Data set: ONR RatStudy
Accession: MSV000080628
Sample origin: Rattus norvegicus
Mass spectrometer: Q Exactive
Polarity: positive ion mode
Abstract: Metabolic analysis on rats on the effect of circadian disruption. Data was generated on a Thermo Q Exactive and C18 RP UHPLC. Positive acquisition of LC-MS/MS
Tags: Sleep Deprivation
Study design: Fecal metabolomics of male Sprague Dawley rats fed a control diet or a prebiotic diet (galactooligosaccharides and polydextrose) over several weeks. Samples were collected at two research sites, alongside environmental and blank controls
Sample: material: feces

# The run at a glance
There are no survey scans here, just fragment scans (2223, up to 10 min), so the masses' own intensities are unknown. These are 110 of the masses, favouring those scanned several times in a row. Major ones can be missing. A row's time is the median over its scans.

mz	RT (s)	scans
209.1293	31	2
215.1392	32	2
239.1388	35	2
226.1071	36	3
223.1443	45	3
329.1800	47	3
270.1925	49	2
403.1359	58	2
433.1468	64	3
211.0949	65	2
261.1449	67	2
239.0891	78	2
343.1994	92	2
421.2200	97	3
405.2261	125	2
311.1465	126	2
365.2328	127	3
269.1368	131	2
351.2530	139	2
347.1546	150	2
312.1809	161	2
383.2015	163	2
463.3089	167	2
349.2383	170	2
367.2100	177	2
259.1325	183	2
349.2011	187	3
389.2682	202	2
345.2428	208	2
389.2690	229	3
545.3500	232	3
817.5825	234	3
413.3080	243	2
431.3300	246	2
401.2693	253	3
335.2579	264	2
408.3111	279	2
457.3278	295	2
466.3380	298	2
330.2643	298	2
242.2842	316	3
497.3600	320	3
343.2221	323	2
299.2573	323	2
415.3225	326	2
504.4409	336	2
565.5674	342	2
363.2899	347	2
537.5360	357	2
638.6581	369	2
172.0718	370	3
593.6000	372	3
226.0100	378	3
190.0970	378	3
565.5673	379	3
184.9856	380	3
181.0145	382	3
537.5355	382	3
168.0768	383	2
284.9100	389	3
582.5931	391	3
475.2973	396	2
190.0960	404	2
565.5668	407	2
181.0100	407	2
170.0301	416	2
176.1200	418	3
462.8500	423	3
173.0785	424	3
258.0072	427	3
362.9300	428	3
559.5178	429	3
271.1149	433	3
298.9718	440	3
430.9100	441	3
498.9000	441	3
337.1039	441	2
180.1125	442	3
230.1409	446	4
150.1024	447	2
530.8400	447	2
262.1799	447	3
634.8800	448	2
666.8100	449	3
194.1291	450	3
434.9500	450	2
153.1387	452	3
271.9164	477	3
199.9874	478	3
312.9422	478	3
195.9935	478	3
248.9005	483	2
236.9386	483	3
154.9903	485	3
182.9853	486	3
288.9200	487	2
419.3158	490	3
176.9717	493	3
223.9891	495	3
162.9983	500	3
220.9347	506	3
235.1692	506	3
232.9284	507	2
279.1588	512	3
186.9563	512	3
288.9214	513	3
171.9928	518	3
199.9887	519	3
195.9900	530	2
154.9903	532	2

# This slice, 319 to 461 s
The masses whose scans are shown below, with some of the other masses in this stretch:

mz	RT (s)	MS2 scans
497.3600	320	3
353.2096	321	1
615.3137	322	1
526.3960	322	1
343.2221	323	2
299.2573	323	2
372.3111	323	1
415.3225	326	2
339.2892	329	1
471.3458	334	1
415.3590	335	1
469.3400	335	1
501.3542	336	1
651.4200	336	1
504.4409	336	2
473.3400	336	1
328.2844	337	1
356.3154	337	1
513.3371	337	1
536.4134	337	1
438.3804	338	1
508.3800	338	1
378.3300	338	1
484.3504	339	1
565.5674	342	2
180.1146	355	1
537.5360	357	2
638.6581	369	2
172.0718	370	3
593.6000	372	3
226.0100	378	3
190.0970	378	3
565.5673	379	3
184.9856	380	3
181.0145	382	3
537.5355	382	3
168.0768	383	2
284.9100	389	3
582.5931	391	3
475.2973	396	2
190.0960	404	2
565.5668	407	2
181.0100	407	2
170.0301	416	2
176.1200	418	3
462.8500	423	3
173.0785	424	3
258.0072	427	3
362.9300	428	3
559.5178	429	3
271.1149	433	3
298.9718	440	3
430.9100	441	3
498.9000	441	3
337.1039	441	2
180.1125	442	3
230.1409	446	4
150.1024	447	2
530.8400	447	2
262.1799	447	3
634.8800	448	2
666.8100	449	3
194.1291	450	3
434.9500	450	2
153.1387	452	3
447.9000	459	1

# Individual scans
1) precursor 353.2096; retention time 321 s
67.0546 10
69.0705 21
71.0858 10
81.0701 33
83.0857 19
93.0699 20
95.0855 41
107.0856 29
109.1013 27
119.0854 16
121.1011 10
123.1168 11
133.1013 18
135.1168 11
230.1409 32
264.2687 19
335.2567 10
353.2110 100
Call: Likely formula C21H30O3 ([M+Na]+, ion C21H30NaO3+).
Fragment ions: 353.2110: precursor; 135.1168: C10H15+; 133.1013: C10H13+; 123.1168: C9H15+; 121.1011: C9H13+; 119.0854: C9H11+; 109.1013: C8H13+; 107.0856: C8H11+; 95.0855: C7H11+; 93.0699: C7H9+; 83.0857: C6H11+; 81.0701: C6H9+; 71.0858: C5H11+; 69.0705: C5H9+; 67.0546: C5H7+

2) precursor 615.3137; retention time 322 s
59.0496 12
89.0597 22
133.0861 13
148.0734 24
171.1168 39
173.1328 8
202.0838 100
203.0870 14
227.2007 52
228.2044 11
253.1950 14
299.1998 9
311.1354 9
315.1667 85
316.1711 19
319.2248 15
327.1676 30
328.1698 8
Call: Likely formula C33H44N4O6 ([M+Na]+, ion C33H44N4NaO6+).
Fragment ions: 253.1950: C19H25+; 227.2007: C14H27O2+; 202.0838: C10H13NNaO2+; 173.1328: C13H17+; 171.1168: C13H15+; 148.0734: C7H11NNaO+; 59.0496: C3H7O+

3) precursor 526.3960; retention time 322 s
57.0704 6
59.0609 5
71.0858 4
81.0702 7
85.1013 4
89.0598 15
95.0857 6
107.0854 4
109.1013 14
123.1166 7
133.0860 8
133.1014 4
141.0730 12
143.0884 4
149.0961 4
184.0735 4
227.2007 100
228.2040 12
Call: [M+NH4]+ of C26H52O9; a weak lead is CCCCCCCCCCCC(=O)OCCOCCOCCOCCOCCOCCOCCO or something close to it. This scan alone may not settle the call.
Fragment ions: 227.2007: C14H27O2+; 149.0961: C10H13O+; 133.0860: C6H13O3+; 123.1166: C9H15+; 109.1013: C8H13+; 107.0854: C8H11+; 95.0857: C7H11+; 89.0598: C4H9O2+; 81.0702: C6H9+; 57.0704: C4H9+

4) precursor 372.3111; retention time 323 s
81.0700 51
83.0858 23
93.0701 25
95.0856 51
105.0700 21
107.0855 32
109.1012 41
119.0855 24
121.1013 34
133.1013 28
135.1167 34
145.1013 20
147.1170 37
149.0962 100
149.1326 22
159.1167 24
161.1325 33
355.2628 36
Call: Likely formula C21H38O4 ([M+NH4]+, ion C21H42NO4+).
Possible structures for C21H38O4 [M+NH4]+ (probability): Rioprostil, CCCCC(C)(O)CC=CC1C(O)CC(=O)C1CCCCCCCO, p=0.11; methyl (Z)-11-acetyloxyoctadec-9-enoate, CCCCCCCC(C=CCCCCCCCC(=O)OC)OC(C)=O, p=0.04; something else, p=0.85
Fragment ions: 161.1325: C12H17+; 159.1167: C12H15+; 149.1326: C11H17+; 149.0962: C10H13O+; 147.1170: C11H15+; 145.1013: C11H13+; 135.1167: C10H15+; 133.1013: C10H13+; 121.1013: C9H13+; 119.0855: C9H11+; 109.1012: C8H13+; 107.0855: C8H11+; 105.0700: C8H9+; 95.0856: C7H11+; 93.0701: C7H9+; 83.0858: C6H11+; 81.0700: C6H9+

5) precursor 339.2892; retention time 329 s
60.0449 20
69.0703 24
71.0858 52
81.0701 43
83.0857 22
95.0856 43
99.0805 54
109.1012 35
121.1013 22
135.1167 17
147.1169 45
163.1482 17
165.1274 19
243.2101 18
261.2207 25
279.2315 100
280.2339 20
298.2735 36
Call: A weak lead: FA 18:2;O ester of isopropanol, C21H38O3, [M+H]+.
Fragment ions: 279.2315: C18H31O2+ (loss of C3H8O); 261.2207: C18H29O+; 243.2101: C18H27+; 165.1274: C11H17O+; 163.1482: C12H19+; 147.1169: C11H15+; 135.1167: C10H15+; 121.1013: C9H13+; 109.1012: C8H13+; 99.0805: C6H11O+; 95.0856: C7H11+; 83.0857: C6H11+; 81.0701: C6H9+; 71.0858: C5H11+; 69.0703: C5H9+

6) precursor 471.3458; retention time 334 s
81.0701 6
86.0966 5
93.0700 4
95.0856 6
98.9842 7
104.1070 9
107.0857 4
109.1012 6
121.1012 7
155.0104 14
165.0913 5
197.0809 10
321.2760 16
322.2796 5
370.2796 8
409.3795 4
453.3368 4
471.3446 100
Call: Mass differences fit H2O to 453.3368. Low-mass fragments fit 121.1012 C9H13+, 109.1012 C8H13+, 107.0857 C8H11+, 104.1070 C5H14NO+, 95.0856 C7H11+, 93.0700 C7H9+, 86.0966 C5H12N+, 81.0701 C6H9+. Commonly read as 104.1070 (choline), 86.0966 (leucine or isoleucine immonium), though other structures fit.

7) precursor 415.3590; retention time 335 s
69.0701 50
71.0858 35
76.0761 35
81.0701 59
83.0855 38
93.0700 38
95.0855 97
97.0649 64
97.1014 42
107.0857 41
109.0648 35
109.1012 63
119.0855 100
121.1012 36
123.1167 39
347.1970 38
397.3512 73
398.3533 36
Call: Tentative composition C28H47O2+. This ion alone may not settle the call.
Fragment ions: 123.1167: C9H15+; 121.1012: C9H13+; 119.0855: C9H11+; 109.1012: C8H13+; 109.0648: C7H9O+; 107.0857: C8H11+; 97.1014: C7H13+; 97.0649: C6H9O+; 95.0855: C7H11+; 93.0700: C7H9+; 83.0855: C6H11+; 81.0701: C6H9+; 71.0858: C5H11+; 69.0701: C5H9+

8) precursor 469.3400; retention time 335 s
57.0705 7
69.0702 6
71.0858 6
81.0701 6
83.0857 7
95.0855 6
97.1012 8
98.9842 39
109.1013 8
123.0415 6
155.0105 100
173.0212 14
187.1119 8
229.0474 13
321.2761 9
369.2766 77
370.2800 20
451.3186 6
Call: Low-mass fragments fit 109.1013 C8H13+, 97.1012 C7H13+, 95.0855 C7H11+, 83.0857 C6H11+, 81.0701 C6H9+, 71.0858 C5H11+, 69.0702 C5H9+, 57.0705 C4H9+.

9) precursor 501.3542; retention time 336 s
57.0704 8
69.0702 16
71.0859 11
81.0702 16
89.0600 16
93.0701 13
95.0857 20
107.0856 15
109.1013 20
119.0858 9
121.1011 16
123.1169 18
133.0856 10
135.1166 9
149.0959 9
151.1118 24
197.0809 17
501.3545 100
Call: Tentative composition C31H49O5+. This scan alone may not settle the call.
Fragment ions: 501.3545: precursor; 197.0809: C10H13O4+; 151.1118: C10H15O+; 149.0959: C10H13O+; 135.1166: C10H15+; 123.1169: C9H15+; 121.1011: C9H13+; 119.0858: C9H11+; 109.1013: C8H13+; 107.0856: C8H11+; 95.0857: C7H11+; 93.0701: C7H9+; 81.0702: C6H9+; 71.0859: C5H11+; 69.0702: C5H9+; 57.0704: C4H9+

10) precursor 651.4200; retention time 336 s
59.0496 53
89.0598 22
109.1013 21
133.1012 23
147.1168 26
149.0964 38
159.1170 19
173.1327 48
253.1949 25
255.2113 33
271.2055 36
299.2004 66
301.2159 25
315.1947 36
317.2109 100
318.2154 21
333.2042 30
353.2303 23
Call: Low-mass fragments fit 173.1327 C13H17+, 159.1170 C12H15+, 147.1168 C11H15+, 133.1012 C10H13+, 109.1013 C8H13+, 89.0598 C4H9O2+, 59.0496 C3H7O+. Commonly read as 89.0598 (polyethylene glycol unit), though other structures fit.

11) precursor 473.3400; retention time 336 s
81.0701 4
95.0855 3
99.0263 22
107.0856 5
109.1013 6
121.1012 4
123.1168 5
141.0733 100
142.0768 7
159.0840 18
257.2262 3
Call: Low-mass fragments fit 123.1168 C9H15+, 109.1013 C8H13+, 107.0856 C8H11+. Candidate ion formulas, none certain: C25H49N2O4S+, score 0.26.

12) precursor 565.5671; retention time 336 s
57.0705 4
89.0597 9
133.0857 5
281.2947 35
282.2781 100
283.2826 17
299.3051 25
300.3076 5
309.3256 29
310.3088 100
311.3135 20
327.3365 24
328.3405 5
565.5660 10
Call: [M+H]+ of C36H72N2O2; probably N-[2-(hexadecanoylamino)ethyl]octadecanamide, CCCCCCCCCCCCCCCCCC(=O)NCCNC(=O)CCCCCCCCCCCCCCC or a near isomer. Likely class: Fatty Acyls.
Fragment ions: 565.5660: precursor; 327.3365: C20H43N2O+; 310.3088: C20H40NO+; 309.3256: C20H41N2+; 299.3051: C18H39N2O+; 282.2781: C18H36NO+; 281.2947: C18H37N2+

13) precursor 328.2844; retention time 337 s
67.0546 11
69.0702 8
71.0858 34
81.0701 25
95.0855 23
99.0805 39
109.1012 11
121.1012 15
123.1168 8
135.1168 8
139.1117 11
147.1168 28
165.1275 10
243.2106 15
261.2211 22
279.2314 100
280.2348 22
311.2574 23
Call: Likely formula C19H34O3 ([M+NH4]+, ion C19H38NO3+).
Fragment ions: 311.2574: C19H35O3+ (loss of NH3); 279.2314: C18H31O2+; 261.2211: C18H29O+; 243.2106: C18H27+; 165.1275: C11H17O+; 147.1168: C11H15+; 139.1117: C9H15O+; 135.1168: C10H15+; 123.1168: C9H15+; 121.1012: C9H13+; 109.1012: C8H13+; 99.0805: C6H11O+; 95.0855: C7H11+; 81.0701: C6H9+; 71.0858: C5H11+; 69.0702: C5H9+; 67.0546: C5H7+

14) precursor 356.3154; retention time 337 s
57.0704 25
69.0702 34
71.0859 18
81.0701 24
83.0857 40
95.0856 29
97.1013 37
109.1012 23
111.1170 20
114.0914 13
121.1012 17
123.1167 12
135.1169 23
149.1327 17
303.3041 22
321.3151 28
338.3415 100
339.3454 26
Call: Likely formula C21H41NO3 ([M+H]+, ion C21H42NO3+).
Fragment ions: 149.1327: C11H17+; 135.1169: C10H15+; 123.1167: C9H15+; 121.1012: C9H13+; 114.0914: C6H12NO+; 111.1170: C8H15+; 109.1012: C8H13+; 97.1013: C7H13+; 95.0856: C7H11+; 83.0857: C6H11+; 81.0701: C6H9+; 71.0859: C5H11+; 69.0702: C5H9+; 57.0704: C4H9+

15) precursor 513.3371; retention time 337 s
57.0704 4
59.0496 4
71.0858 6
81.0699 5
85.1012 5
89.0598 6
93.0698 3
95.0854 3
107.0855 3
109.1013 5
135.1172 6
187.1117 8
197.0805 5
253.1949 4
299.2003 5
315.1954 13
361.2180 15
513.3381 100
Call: Low-mass fragments fit 135.1172 C10H15+, 109.1013 C8H13+, 107.0855 C8H11+, 95.0854 C7H11+, 93.0698 C7H9+, 89.0598 C4H9O2+, 85.1012 C6H13+, 81.0699 C6H9+, 71.0858 C5H11+, 59.0496 C3H7O+, 57.0704 C4H9+. Commonly read as 89.0598 (polyethylene glycol unit), though other structures fit. Candidate ion formulas, none certain: C35H45O3+, score 0.35.

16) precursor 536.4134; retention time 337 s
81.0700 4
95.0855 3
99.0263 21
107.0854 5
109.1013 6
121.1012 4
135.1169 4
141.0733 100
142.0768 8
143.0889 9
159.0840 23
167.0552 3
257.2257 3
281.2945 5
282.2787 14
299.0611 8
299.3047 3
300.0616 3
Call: Candidate ion formulas, none certain: C32H58NO3S+, score 0.87. Assuming C32H58NO3S+: fragment formulas: 282.2787 C18H36NO+, 159.0840 C8H15OS+, 143.0889 C8H15S+, 141.0733 C8H13S+, 135.1169 C10H15+, 109.1013 C8H13+, 107.0854 C8H11+, 99.0263 C5H7S+.

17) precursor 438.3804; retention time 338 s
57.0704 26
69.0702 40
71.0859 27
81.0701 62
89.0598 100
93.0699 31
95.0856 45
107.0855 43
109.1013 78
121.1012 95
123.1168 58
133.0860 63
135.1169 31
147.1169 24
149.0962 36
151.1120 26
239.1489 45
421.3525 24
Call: Tentative composition C23H52NO6+. This scan alone may not settle the call.
Fragment ions: 421.3525: C23H49O6+ (loss of NH3); 239.1489: C10H23O6+; 151.1120: C10H15O+; 149.0962: C10H13O+; 147.1169: C11H15+; 135.1169: C10H15+; 123.1168: C9H15+; 121.1012: C9H13+; 109.1013: C8H13+; 107.0855: C8H11+; 95.0856: C7H11+; 93.0699: C7H9+; 81.0701: C6H9+; 71.0859: C5H11+; 69.0702: C5H9+; 57.0704: C4H9+

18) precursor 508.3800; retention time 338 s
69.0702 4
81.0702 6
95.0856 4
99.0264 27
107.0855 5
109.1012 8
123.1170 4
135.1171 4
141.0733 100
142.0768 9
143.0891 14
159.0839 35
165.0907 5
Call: Low-mass fragments fit 109.1012 C8H13+, 107.0855 C8H11+, 81.0702 C6H9+. Candidate ion formulas, none certain: C30H54NO3S+, score 0.09.

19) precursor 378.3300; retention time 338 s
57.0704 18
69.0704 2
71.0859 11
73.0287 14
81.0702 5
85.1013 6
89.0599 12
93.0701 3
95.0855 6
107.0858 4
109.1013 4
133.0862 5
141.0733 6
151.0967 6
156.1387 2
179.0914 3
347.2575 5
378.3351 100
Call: Low-mass fragments fit 156.1387 C9H18NO+, 109.1013 C8H13+, 107.0858 C8H11+, 95.0855 C7H11+, 93.0701 C7H9+, 89.0599 C4H9O2+, 85.1013 C6H13+, 81.0702 C6H9+, 73.0287 C3H5O2+, 71.0859 C5H11+, 69.0704 C5H9+, 57.0704 C4H9+. Commonly read as 89.0599 (polyethylene glycol unit), though other structures fit.

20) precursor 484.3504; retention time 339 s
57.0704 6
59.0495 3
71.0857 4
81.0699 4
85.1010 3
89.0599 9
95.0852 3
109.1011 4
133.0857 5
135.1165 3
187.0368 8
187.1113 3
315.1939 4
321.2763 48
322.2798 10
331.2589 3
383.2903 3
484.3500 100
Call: Low-mass fragments fit 135.1165 C10H15+, 109.1011 C8H13+, 95.0852 C7H11+, 89.0599 C4H9O2+, 85.1010 C6H13+, 81.0699 C6H9+, 71.0857 C5H11+, 59.0495 C3H7O+, 57.0704 C4H9+. Commonly read as 89.0599 (polyethylene glycol unit), though other structures fit.

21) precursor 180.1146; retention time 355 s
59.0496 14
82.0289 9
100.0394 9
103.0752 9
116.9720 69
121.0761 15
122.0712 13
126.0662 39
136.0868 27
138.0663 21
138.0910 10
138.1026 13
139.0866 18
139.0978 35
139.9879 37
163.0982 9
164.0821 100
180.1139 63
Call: Tentative composition C9H14N3O+.
Fragment ions: 180.1139: precursor; 164.0821: C8H10N3O+ (loss of CH4); 139.0866: C7H11N2O+ (loss of C2H3N); 138.1026: C7H12N3+ (loss of C2H2O); 138.0910: C8H12NO+ (loss of CH2N2); 138.0663: C6H8N3O+ (loss of C3H6); 136.0868: C7H10N3+ (loss of C2H4O); 126.0662: C5H8N3O+ (loss of C4H6); 122.0712: C6H8N3+ (loss of C3H6O); 121.0761: C7H9N2+ (loss of C2H5NO); 82.0289: C4H4NO+ (loss of C5H10N2); 59.0496: C3H7O+

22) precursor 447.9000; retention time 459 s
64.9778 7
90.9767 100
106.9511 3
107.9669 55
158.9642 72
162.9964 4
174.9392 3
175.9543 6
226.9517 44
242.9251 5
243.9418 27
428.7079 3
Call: Reads as inorganic or metal-containing ion.

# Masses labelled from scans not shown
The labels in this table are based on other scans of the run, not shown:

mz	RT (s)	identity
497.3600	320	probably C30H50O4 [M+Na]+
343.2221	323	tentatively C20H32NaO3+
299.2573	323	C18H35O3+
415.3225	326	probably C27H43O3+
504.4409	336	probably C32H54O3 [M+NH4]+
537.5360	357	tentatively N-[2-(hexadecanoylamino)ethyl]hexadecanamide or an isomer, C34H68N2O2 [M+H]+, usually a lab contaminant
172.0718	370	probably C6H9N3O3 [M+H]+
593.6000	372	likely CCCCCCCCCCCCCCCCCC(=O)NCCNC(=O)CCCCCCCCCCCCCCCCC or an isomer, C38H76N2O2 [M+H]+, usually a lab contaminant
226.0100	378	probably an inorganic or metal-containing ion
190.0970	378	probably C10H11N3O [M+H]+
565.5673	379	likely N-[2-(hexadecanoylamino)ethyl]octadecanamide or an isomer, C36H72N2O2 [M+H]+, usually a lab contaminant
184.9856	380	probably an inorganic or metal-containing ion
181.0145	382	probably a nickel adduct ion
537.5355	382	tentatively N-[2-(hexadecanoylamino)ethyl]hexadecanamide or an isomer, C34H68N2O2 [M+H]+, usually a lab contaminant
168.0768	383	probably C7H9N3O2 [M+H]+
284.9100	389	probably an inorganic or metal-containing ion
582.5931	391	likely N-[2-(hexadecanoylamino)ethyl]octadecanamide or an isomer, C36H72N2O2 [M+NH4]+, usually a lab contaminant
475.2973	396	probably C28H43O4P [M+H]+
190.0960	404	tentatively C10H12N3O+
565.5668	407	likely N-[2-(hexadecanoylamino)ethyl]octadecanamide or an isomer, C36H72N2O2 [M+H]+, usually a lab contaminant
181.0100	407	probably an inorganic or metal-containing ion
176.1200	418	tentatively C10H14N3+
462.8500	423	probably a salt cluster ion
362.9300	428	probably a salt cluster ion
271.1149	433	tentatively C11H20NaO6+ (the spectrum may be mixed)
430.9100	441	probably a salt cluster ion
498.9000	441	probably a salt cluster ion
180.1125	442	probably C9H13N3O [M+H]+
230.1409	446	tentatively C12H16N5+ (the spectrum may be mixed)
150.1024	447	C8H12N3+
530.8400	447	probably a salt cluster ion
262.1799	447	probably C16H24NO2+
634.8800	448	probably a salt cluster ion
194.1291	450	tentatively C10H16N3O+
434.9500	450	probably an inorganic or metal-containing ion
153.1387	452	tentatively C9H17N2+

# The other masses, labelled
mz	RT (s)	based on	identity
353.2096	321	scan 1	probably C21H30O3 [M+Na]+
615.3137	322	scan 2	probably C33H44N4O6 [M+Na]+
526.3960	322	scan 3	tentatively CCCCCCCCCCCC(=O)OCCOCCOCCOCCOCCOCCOCCO or an isomer, C26H52O9 [M+NH4]+, usually a lab contaminant
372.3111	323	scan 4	probably C21H38O4 [M+NH4]+
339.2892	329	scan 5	tentatively FA 18:2;O ester of isopropanol, C21H38O3 [M+H]+
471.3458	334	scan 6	not assigned
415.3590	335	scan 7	tentatively C28H47O2+
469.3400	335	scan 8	not assigned
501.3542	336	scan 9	tentatively C31H49O5+
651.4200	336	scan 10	not assigned
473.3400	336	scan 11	not assigned
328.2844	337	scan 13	probably C19H34O3 [M+NH4]+
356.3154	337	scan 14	probably C21H41NO3 [M+H]+
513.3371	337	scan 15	not assigned
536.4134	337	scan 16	not assigned
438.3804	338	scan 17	tentatively C23H52NO6+
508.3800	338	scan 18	not assigned
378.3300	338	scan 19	not assigned
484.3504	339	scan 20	not assigned
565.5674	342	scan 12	likely N-[2-(hexadecanoylamino)ethyl]octadecanamide or an isomer, C36H72N2O2 [M+H]+, usually a lab contaminant
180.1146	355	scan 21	tentatively C9H14N3O+
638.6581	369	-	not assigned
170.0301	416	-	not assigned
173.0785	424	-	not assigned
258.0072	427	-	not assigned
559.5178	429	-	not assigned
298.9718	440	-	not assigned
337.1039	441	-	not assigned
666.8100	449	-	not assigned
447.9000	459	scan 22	probably an inorganic or metal-containing ion